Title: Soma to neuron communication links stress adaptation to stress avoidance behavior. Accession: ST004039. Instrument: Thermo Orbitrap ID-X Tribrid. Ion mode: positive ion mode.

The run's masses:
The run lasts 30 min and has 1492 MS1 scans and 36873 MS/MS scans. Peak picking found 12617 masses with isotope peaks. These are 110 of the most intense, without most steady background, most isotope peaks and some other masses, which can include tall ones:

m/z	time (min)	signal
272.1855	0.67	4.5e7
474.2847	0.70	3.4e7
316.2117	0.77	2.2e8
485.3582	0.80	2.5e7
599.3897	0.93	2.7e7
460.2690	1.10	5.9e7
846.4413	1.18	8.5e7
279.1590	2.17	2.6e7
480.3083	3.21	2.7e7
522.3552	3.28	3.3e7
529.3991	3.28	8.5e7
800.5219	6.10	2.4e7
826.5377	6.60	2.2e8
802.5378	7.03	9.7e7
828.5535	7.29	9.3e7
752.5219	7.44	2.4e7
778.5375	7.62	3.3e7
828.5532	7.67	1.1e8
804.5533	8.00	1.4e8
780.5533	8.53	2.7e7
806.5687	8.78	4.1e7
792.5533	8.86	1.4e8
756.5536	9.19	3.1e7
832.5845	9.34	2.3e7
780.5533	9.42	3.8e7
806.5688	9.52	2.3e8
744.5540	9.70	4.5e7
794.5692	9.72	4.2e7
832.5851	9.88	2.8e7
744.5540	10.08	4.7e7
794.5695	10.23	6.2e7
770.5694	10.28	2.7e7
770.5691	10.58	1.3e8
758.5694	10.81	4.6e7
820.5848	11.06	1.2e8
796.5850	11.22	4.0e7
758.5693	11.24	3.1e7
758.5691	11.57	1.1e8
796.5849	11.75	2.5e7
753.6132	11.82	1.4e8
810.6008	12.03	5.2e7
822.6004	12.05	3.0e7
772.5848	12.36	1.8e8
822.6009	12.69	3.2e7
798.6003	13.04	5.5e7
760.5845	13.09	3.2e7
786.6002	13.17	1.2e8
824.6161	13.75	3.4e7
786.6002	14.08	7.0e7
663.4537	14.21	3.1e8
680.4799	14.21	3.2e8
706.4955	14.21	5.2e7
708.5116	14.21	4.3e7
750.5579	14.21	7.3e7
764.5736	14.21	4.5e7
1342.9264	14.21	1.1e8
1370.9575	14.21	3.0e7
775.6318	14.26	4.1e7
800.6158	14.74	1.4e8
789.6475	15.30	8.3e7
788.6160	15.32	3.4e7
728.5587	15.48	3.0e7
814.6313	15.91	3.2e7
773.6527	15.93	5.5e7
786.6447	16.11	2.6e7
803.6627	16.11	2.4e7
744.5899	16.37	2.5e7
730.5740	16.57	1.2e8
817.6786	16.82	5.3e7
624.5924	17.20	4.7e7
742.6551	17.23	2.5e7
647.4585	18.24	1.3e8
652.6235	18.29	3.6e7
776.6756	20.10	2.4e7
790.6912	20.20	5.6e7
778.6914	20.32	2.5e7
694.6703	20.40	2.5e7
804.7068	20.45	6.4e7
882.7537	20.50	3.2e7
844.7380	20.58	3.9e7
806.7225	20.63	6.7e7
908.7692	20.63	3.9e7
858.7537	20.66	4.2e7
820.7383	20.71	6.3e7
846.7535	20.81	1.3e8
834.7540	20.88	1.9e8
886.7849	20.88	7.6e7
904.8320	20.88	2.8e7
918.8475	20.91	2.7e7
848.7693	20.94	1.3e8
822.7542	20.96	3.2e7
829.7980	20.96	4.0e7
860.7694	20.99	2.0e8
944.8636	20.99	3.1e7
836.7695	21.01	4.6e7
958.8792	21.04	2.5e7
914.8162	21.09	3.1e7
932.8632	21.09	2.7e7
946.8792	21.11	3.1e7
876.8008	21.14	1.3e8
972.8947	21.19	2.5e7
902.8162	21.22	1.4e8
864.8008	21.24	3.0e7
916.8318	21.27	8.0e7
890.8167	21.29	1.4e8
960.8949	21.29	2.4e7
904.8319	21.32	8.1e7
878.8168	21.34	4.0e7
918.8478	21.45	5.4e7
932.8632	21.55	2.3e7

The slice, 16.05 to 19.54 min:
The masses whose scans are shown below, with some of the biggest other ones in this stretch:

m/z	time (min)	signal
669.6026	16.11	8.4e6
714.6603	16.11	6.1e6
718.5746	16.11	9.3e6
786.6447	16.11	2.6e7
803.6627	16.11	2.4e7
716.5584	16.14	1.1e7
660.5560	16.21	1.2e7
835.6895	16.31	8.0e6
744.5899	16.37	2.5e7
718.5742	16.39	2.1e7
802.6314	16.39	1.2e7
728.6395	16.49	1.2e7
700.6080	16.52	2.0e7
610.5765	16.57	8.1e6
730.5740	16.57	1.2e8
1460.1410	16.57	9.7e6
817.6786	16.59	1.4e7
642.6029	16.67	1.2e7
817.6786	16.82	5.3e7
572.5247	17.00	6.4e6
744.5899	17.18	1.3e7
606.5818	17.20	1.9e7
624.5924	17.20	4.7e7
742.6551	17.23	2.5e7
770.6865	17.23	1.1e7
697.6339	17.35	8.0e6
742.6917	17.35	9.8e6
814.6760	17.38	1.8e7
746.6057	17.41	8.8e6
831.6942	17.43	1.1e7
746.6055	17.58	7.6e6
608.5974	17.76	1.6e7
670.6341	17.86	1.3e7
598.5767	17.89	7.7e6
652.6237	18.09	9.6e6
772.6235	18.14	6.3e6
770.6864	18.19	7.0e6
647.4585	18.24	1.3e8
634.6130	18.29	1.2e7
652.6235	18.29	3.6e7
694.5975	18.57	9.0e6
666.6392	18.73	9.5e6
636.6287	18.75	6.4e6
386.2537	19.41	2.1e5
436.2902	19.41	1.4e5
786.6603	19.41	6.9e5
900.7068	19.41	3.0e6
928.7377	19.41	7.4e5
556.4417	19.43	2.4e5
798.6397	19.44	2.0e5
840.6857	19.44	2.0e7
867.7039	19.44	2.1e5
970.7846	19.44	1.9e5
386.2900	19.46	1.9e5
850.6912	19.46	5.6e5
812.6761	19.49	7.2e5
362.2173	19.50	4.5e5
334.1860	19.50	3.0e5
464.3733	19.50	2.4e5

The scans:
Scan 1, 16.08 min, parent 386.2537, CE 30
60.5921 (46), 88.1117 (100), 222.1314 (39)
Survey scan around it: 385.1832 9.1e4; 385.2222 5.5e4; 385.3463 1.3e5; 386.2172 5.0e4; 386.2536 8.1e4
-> Ion formula probably C20H36NO6+. A better scan would help confirm this. (p = 0.80) The spectrum may be mixed.
Assigned peaks: 88.1117 C5H14N+

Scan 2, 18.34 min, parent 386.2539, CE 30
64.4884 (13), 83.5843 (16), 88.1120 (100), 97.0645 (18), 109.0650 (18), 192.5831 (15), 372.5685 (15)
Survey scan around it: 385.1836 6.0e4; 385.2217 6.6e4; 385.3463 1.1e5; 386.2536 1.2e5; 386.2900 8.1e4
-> Composition C20H36NO6+; not identified further. A better scan would help confirm this. (p = 0.93) The spectrum may be mixed.
Assigned peaks: 88.1120 C5H14N+ | 97.0645 C6H9O+ | 109.0650 C7H9O+

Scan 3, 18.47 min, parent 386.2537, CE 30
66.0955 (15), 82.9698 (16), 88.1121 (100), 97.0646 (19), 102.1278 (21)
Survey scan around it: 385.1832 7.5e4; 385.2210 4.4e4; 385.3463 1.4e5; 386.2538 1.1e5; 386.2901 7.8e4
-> Composition C20H36NO6+; not identified further. (p = 0.95).
Assigned peaks: 88.1121 C5H14N+ | 97.0646 C6H9O+ | 102.1278 C6H16N+

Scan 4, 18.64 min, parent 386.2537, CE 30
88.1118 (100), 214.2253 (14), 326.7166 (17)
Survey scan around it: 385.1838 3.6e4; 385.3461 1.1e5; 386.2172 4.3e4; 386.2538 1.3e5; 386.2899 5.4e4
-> Ion formula probably C20H36NO6+. (p = 0.64) The spectrum may be mixed.
Assigned peaks: 88.1118 C5H14N+

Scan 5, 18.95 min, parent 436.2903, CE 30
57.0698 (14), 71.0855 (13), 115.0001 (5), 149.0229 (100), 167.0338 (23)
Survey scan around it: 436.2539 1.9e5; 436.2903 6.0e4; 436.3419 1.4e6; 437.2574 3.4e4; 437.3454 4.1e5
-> Ion formula probably C21H42NO8+. Another ion of the same compound would help confirm this. (p = 0.54) The spectrum may be mixed.
Assigned peaks: 57.0698 C4H9+ | 71.0855 C5H11+ | 149.0229 C8H5O3+ | 167.0338 C8H7O4+

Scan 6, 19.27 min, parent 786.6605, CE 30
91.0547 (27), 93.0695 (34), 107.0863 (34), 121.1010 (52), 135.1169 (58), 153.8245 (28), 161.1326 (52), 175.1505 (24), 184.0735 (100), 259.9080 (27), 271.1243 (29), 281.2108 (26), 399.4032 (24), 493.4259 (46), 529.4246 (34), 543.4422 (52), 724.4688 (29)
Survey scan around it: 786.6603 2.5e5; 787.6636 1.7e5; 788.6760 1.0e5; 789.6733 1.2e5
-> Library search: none. No formula scored well. Low-mass fragments fit 161.1326 C12H17+, 135.1169 C10H15+, 121.1010 C9H13+, 93.0695 C7H9+.

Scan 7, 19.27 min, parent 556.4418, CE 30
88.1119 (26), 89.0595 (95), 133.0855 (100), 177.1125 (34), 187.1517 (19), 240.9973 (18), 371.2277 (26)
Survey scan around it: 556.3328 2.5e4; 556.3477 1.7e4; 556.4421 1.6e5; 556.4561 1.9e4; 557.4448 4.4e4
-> Composition C28H62NO9+; not identified further. (p = 1.00).
Assigned peaks: 89.0595 C4H9O2+ | 133.0855 C6H13O3+ | 177.1125 C8H17O4+ | 371.2277 C16H35O9+

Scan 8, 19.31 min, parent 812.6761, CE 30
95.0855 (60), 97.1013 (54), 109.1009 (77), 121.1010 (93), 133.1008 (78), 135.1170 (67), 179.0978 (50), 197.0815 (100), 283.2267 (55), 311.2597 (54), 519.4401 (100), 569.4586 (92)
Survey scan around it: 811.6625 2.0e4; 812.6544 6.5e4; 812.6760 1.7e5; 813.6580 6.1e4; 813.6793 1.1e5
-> Composition C51H90NO6+; not identified further. (p = 1.00).
Assigned peaks: 95.0855 C7H11+ | 97.1013 C7H13+ | 109.1009 C8H13+ | 121.1010 C9H13+ | 133.1008 C10H13+ | 135.1170 C10H15+ | 283.2267 C17H31O3+ | 311.2597 C22H33N+• | 519.4401 C33H59O4+

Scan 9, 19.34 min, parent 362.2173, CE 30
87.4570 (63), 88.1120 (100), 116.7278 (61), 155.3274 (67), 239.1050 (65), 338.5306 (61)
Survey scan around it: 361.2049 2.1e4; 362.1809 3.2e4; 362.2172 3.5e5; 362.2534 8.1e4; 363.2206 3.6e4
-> Ion formula probably C17H32NO7+. A better scan would help confirm this. Much of the strong signal is not assigned to this ion.

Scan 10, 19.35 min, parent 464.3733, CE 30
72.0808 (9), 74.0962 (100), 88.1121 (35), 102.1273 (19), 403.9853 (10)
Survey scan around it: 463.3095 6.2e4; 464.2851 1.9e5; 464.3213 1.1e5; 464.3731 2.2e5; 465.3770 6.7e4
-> Composition C28H50NO4+; not identified further. (p = 0.98).
Assigned peaks: 72.0808 C4H10N+ | 74.0962 C4H12N+ | 88.1121 C5H14N+ | 102.1273 C6H16N+

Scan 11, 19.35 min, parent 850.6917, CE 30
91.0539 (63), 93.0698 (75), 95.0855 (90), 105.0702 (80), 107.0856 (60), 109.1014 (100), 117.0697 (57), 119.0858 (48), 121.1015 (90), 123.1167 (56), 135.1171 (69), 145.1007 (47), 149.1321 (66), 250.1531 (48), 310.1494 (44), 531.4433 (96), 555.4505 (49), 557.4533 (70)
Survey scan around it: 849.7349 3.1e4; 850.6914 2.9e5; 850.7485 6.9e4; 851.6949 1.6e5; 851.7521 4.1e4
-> Composition C54H92NO6+; not identified further. (p = 1.00).
Assigned peaks: 91.0539 C7H7+ | 93.0698 C7H9+ | 95.0855 C7H11+ | 105.0702 C8H9+ | 107.0856 C8H11+ | 109.1014 C8H13+ | 117.0697 C9H9+ | 119.0858 C9H11+ | 121.1015 C9H13+ | 123.1167 C9H15+ | 135.1171 C10H15+ | 145.1007 C11H13+ | 149.1321 C11H17+ | 531.4433 C37H57NO+•

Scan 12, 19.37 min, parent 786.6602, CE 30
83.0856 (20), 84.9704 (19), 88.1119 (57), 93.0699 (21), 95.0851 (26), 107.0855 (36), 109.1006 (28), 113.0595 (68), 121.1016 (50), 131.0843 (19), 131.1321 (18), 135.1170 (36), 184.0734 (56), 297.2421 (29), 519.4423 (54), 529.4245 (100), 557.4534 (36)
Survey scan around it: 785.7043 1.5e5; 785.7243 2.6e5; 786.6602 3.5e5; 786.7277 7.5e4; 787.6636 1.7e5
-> The ion is best explained as C49H88NO6+.
Assigned peaks: 83.0856 C6H11+ | 88.1119 C5H14N+ | 93.0699 C7H9+ | 95.0851 C7H11+ | 107.0855 C8H11+ | 109.1006 C8H13+ | 113.0595 C6H9O2+ | 121.1016 C9H13+ | 131.0843 C10H11+ | 135.1170 C10H15+ | 297.2421 C18H33O3+ | 529.4245 C34H57O4+

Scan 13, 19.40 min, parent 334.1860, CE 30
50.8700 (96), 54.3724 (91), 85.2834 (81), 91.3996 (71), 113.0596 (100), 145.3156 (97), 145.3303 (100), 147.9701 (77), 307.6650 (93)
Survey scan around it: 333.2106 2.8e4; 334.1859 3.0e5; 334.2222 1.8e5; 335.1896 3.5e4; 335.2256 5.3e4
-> Ion formula probably C15H28NO7+. A better scan would help confirm this. Much of the strong signal is not assigned to this ion.

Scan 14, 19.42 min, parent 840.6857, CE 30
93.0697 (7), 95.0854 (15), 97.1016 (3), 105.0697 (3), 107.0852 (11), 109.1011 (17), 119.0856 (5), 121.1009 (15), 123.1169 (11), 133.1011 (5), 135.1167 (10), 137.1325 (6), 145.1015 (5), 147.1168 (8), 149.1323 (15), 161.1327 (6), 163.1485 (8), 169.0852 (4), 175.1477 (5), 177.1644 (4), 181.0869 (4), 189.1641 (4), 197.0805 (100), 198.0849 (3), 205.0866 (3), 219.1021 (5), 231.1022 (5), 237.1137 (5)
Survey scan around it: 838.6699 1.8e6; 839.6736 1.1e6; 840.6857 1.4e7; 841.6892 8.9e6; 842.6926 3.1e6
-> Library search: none. No formula scored well. Low-mass fragments fit 149.1323 C11H17+, 147.1168 C11H15+, 137.1325 C10H17+, 135.1167 C10H15+, 123.1169 C9H15+, 121.1009 C9H13+, 109.1011 C8H13+, 107.0852 C8H11+, 95.0854 C7H11+, 93.0697 C7H9+.

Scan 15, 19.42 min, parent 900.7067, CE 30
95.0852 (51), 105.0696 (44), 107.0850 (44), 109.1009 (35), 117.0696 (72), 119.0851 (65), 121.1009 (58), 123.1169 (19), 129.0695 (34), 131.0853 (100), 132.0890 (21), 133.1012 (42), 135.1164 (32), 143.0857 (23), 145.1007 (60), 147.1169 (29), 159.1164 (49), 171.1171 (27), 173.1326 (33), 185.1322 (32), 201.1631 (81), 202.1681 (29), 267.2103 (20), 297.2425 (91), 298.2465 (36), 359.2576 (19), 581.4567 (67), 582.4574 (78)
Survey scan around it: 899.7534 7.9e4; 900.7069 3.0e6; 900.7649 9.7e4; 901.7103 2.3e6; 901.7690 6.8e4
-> Likely formula C58H90O6 ([M+NH4]+, ion C58H94NO6+). (p = 0.99).
Assigned peaks: 95.0852 C7H11+ | 105.0696 C8H9+ | 107.0850 C8H11+ | 109.1009 C8H13+ | 117.0696 C9H9+ | 119.0851 C9H11+ | 121.1009 C9H13+ | 123.1169 C9H15+ | 129.0695 C10H9+ | 131.0853 C10H11+ | 133.1012 C10H13+ | 135.1164 C10H15+ | 143.0857 C11H11+ | 145.1007 C11H13+ | 147.1169 C11H15+ | 159.1164 C12H15+ | 171.1171 C13H15+ | 173.1326 C13H17+ | 185.1322 C14H17+ | 201.1631 C15H21+ | 267.2103 C20H27+ | 297.2425 C18H33O3+ | 359.2576 C23H35O3+ | 581.4567 C38H61O4+

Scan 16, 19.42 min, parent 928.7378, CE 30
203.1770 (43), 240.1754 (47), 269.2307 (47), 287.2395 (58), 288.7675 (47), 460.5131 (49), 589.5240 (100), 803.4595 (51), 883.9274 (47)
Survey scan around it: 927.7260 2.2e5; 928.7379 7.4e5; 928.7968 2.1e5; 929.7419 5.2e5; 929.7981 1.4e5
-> Ion formula probably C55H103KNO7+. Another ion of the same compound would help confirm this. Much of the strong signal is not assigned to this ion.

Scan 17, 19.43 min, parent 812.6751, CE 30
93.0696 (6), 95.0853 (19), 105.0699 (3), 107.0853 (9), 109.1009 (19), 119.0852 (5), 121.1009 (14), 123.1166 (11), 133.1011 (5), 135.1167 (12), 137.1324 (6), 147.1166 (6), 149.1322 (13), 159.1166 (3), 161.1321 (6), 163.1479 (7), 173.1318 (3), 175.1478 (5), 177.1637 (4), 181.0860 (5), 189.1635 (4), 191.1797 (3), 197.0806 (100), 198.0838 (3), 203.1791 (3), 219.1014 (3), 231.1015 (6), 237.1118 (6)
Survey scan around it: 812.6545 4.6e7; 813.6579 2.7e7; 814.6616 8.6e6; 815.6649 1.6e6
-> Likely formula C51H86O6 ([M+NH4]+, ion C51H90NO6+). (p = 0.90).
Assigned peaks: 93.0696 C7H9+ | 95.0853 C7H11+ | 107.0853 C8H11+ | 109.1009 C8H13+ | 119.0852 C9H11+ | 121.1009 C9H13+ | 123.1166 C9H15+ | 133.1011 C10H13+ | 135.1167 C10H15+ | 137.1324 C10H17+ | 147.1166 C11H15+ | 149.1322 C11H17+ | 161.1321 C12H17+ | 163.1479 C12H19+ | 175.1478 C13H19+ | 177.1637 C13H21+ | 181.0860 C10H13O3+ | 197.0806 C10H13O4+ | 231.1015 C14H15O3+ | 237.1118 C13H17O4+

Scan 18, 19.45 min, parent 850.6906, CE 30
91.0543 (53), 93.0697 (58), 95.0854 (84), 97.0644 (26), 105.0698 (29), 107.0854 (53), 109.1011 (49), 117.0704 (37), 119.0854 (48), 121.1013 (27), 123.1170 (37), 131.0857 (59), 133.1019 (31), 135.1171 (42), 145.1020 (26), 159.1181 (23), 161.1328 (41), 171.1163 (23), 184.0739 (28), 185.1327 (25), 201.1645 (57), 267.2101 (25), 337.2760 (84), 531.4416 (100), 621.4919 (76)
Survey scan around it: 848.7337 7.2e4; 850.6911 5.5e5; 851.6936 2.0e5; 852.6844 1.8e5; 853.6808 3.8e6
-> Composition C54H92NO6+; not identified further. (p = 0.99). Class: Glycerolipids.
Assigned peaks: 91.0543 C7H7+ | 93.0697 C7H9+ | 95.0854 C7H11+ | 97.0644 C6H9O+ | 105.0698 C8H9+ | 107.0854 C8H11+ | 109.1011 C8H13+ | 117.0704 C9H9+ | 119.0854 C9H11+ | 121.1013 C9H13+ | 123.1170 C9H15+ | 131.0857 C10H11+ | 133.1019 C10H13+ | 135.1171 C10H15+ | 161.1328 C12H17+ | 171.1163 C13H15+ | 185.1327 C14H17+ | 267.2101 C20H27+ | 337.2760 C24H35N+• | 531.4416 C37H57NO+•

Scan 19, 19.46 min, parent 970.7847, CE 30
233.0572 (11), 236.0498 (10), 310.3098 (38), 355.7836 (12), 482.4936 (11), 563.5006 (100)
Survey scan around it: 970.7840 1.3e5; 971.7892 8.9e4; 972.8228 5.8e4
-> Ion formula probably C63H104NO6+.

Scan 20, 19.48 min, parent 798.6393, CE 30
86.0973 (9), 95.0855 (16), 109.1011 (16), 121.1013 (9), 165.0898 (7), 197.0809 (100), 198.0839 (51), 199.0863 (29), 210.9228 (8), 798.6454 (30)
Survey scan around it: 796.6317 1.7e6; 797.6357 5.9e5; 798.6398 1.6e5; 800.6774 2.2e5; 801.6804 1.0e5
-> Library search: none. No formula scored well. Low-mass fragments fit 121.1013 C9H13+, 109.1011 C8H13+, 95.0855 C7H11+.

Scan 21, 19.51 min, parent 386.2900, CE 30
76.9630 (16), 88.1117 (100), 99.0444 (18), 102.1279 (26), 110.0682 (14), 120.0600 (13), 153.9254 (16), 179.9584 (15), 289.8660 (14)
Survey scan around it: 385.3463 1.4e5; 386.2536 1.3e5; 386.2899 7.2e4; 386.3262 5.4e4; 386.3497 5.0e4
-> Composition C21H40NO5+; not identified further. (p = 0.97).
Assigned peaks: 88.1117 C5H14N+ | 99.0444 C5H7O2+ | 102.1279 C6H16N+

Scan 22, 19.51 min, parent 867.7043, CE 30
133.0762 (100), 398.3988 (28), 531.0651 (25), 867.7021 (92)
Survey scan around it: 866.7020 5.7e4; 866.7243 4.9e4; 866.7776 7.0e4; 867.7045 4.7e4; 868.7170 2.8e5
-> Ion formula probably C53H96NaO7+. Another ion of the same compound would help confirm this. Much of the strong signal is not assigned to this ion.

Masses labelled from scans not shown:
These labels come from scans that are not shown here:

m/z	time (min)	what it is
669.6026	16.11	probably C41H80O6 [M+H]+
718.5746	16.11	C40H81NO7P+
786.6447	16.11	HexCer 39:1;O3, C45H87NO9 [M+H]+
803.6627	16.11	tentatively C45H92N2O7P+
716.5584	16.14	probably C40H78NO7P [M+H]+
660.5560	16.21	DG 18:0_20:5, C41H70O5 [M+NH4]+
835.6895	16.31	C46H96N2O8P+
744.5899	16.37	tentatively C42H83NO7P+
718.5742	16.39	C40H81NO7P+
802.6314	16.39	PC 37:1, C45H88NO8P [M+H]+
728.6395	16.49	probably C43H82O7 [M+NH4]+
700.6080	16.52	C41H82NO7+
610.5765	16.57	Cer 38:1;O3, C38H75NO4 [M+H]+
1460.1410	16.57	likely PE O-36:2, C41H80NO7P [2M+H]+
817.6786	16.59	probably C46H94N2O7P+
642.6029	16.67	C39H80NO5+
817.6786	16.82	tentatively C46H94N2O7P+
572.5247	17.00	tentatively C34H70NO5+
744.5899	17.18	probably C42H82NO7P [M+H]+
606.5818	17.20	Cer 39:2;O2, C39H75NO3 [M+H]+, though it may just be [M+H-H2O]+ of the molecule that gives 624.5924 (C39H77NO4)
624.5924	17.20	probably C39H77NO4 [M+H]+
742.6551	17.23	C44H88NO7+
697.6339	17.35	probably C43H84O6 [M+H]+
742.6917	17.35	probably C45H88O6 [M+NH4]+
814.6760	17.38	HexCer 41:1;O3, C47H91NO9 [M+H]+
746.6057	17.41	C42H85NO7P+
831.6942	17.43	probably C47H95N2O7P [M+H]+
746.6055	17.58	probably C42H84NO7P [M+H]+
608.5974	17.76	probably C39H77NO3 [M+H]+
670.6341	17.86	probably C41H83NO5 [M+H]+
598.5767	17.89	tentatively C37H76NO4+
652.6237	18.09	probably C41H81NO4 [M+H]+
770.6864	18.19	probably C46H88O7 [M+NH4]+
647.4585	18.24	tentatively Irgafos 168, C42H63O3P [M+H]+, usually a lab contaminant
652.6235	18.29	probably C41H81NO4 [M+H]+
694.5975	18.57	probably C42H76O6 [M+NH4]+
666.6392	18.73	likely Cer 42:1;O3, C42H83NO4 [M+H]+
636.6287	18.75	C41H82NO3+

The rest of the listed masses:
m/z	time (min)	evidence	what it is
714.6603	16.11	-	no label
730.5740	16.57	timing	probably [M+H]+ of the molecule that gives 1460.1410 (likely PE O-36:2)
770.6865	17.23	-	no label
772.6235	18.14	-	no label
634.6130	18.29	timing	probably [M+H-H2O]+ of the molecule that gives 652.6235 (C41H81NO4)
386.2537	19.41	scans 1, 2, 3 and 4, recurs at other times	tentatively C20H36NO6+ (the spectrum may be mixed) (perhaps background, or a peak's tail)
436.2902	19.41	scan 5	tentatively C21H42NO8+ (the spectrum may be mixed)
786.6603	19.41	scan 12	C49H88NO6+
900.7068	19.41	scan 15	probably C58H90O6 [M+NH4]+
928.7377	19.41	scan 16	tentatively C55H103KNO7+ (the spectrum may be mixed)
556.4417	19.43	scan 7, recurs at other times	C28H62NO9+ (perhaps background, or a peak's tail)
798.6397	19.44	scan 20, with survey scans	probably an isotope peak of 795.6283
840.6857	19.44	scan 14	no label
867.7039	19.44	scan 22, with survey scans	probably an isotope peak of 866.7009, and not the ion that its scan alone suggests
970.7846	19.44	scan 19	tentatively C63H104NO6+
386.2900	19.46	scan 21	C21H40NO5+
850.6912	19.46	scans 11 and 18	C54H92NO6+
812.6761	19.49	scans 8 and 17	probably C51H86O6 [M+NH4]+
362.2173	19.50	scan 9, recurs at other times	tentatively C17H32NO7+ (the spectrum may be mixed) (perhaps background, or a peak's tail)
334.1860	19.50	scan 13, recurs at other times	tentatively C15H28NO7+ (the spectrum may be mixed) (perhaps background, or a peak's tail)
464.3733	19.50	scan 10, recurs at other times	C28H50NO4+ (perhaps background, or a peak's tail)

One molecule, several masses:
- At 16.57 min, 2 masses probably come from one molecule, likely PE O-36:2 (C41H80NO7P): 1460.1410 [2M+H]+ and 730.5740 [M+H]+.
- At 18.29 min, 2 masses probably come from one molecule, C41H81NO4: 652.6235 [M+H]+ and 634.6130 [M+H-H2O]+.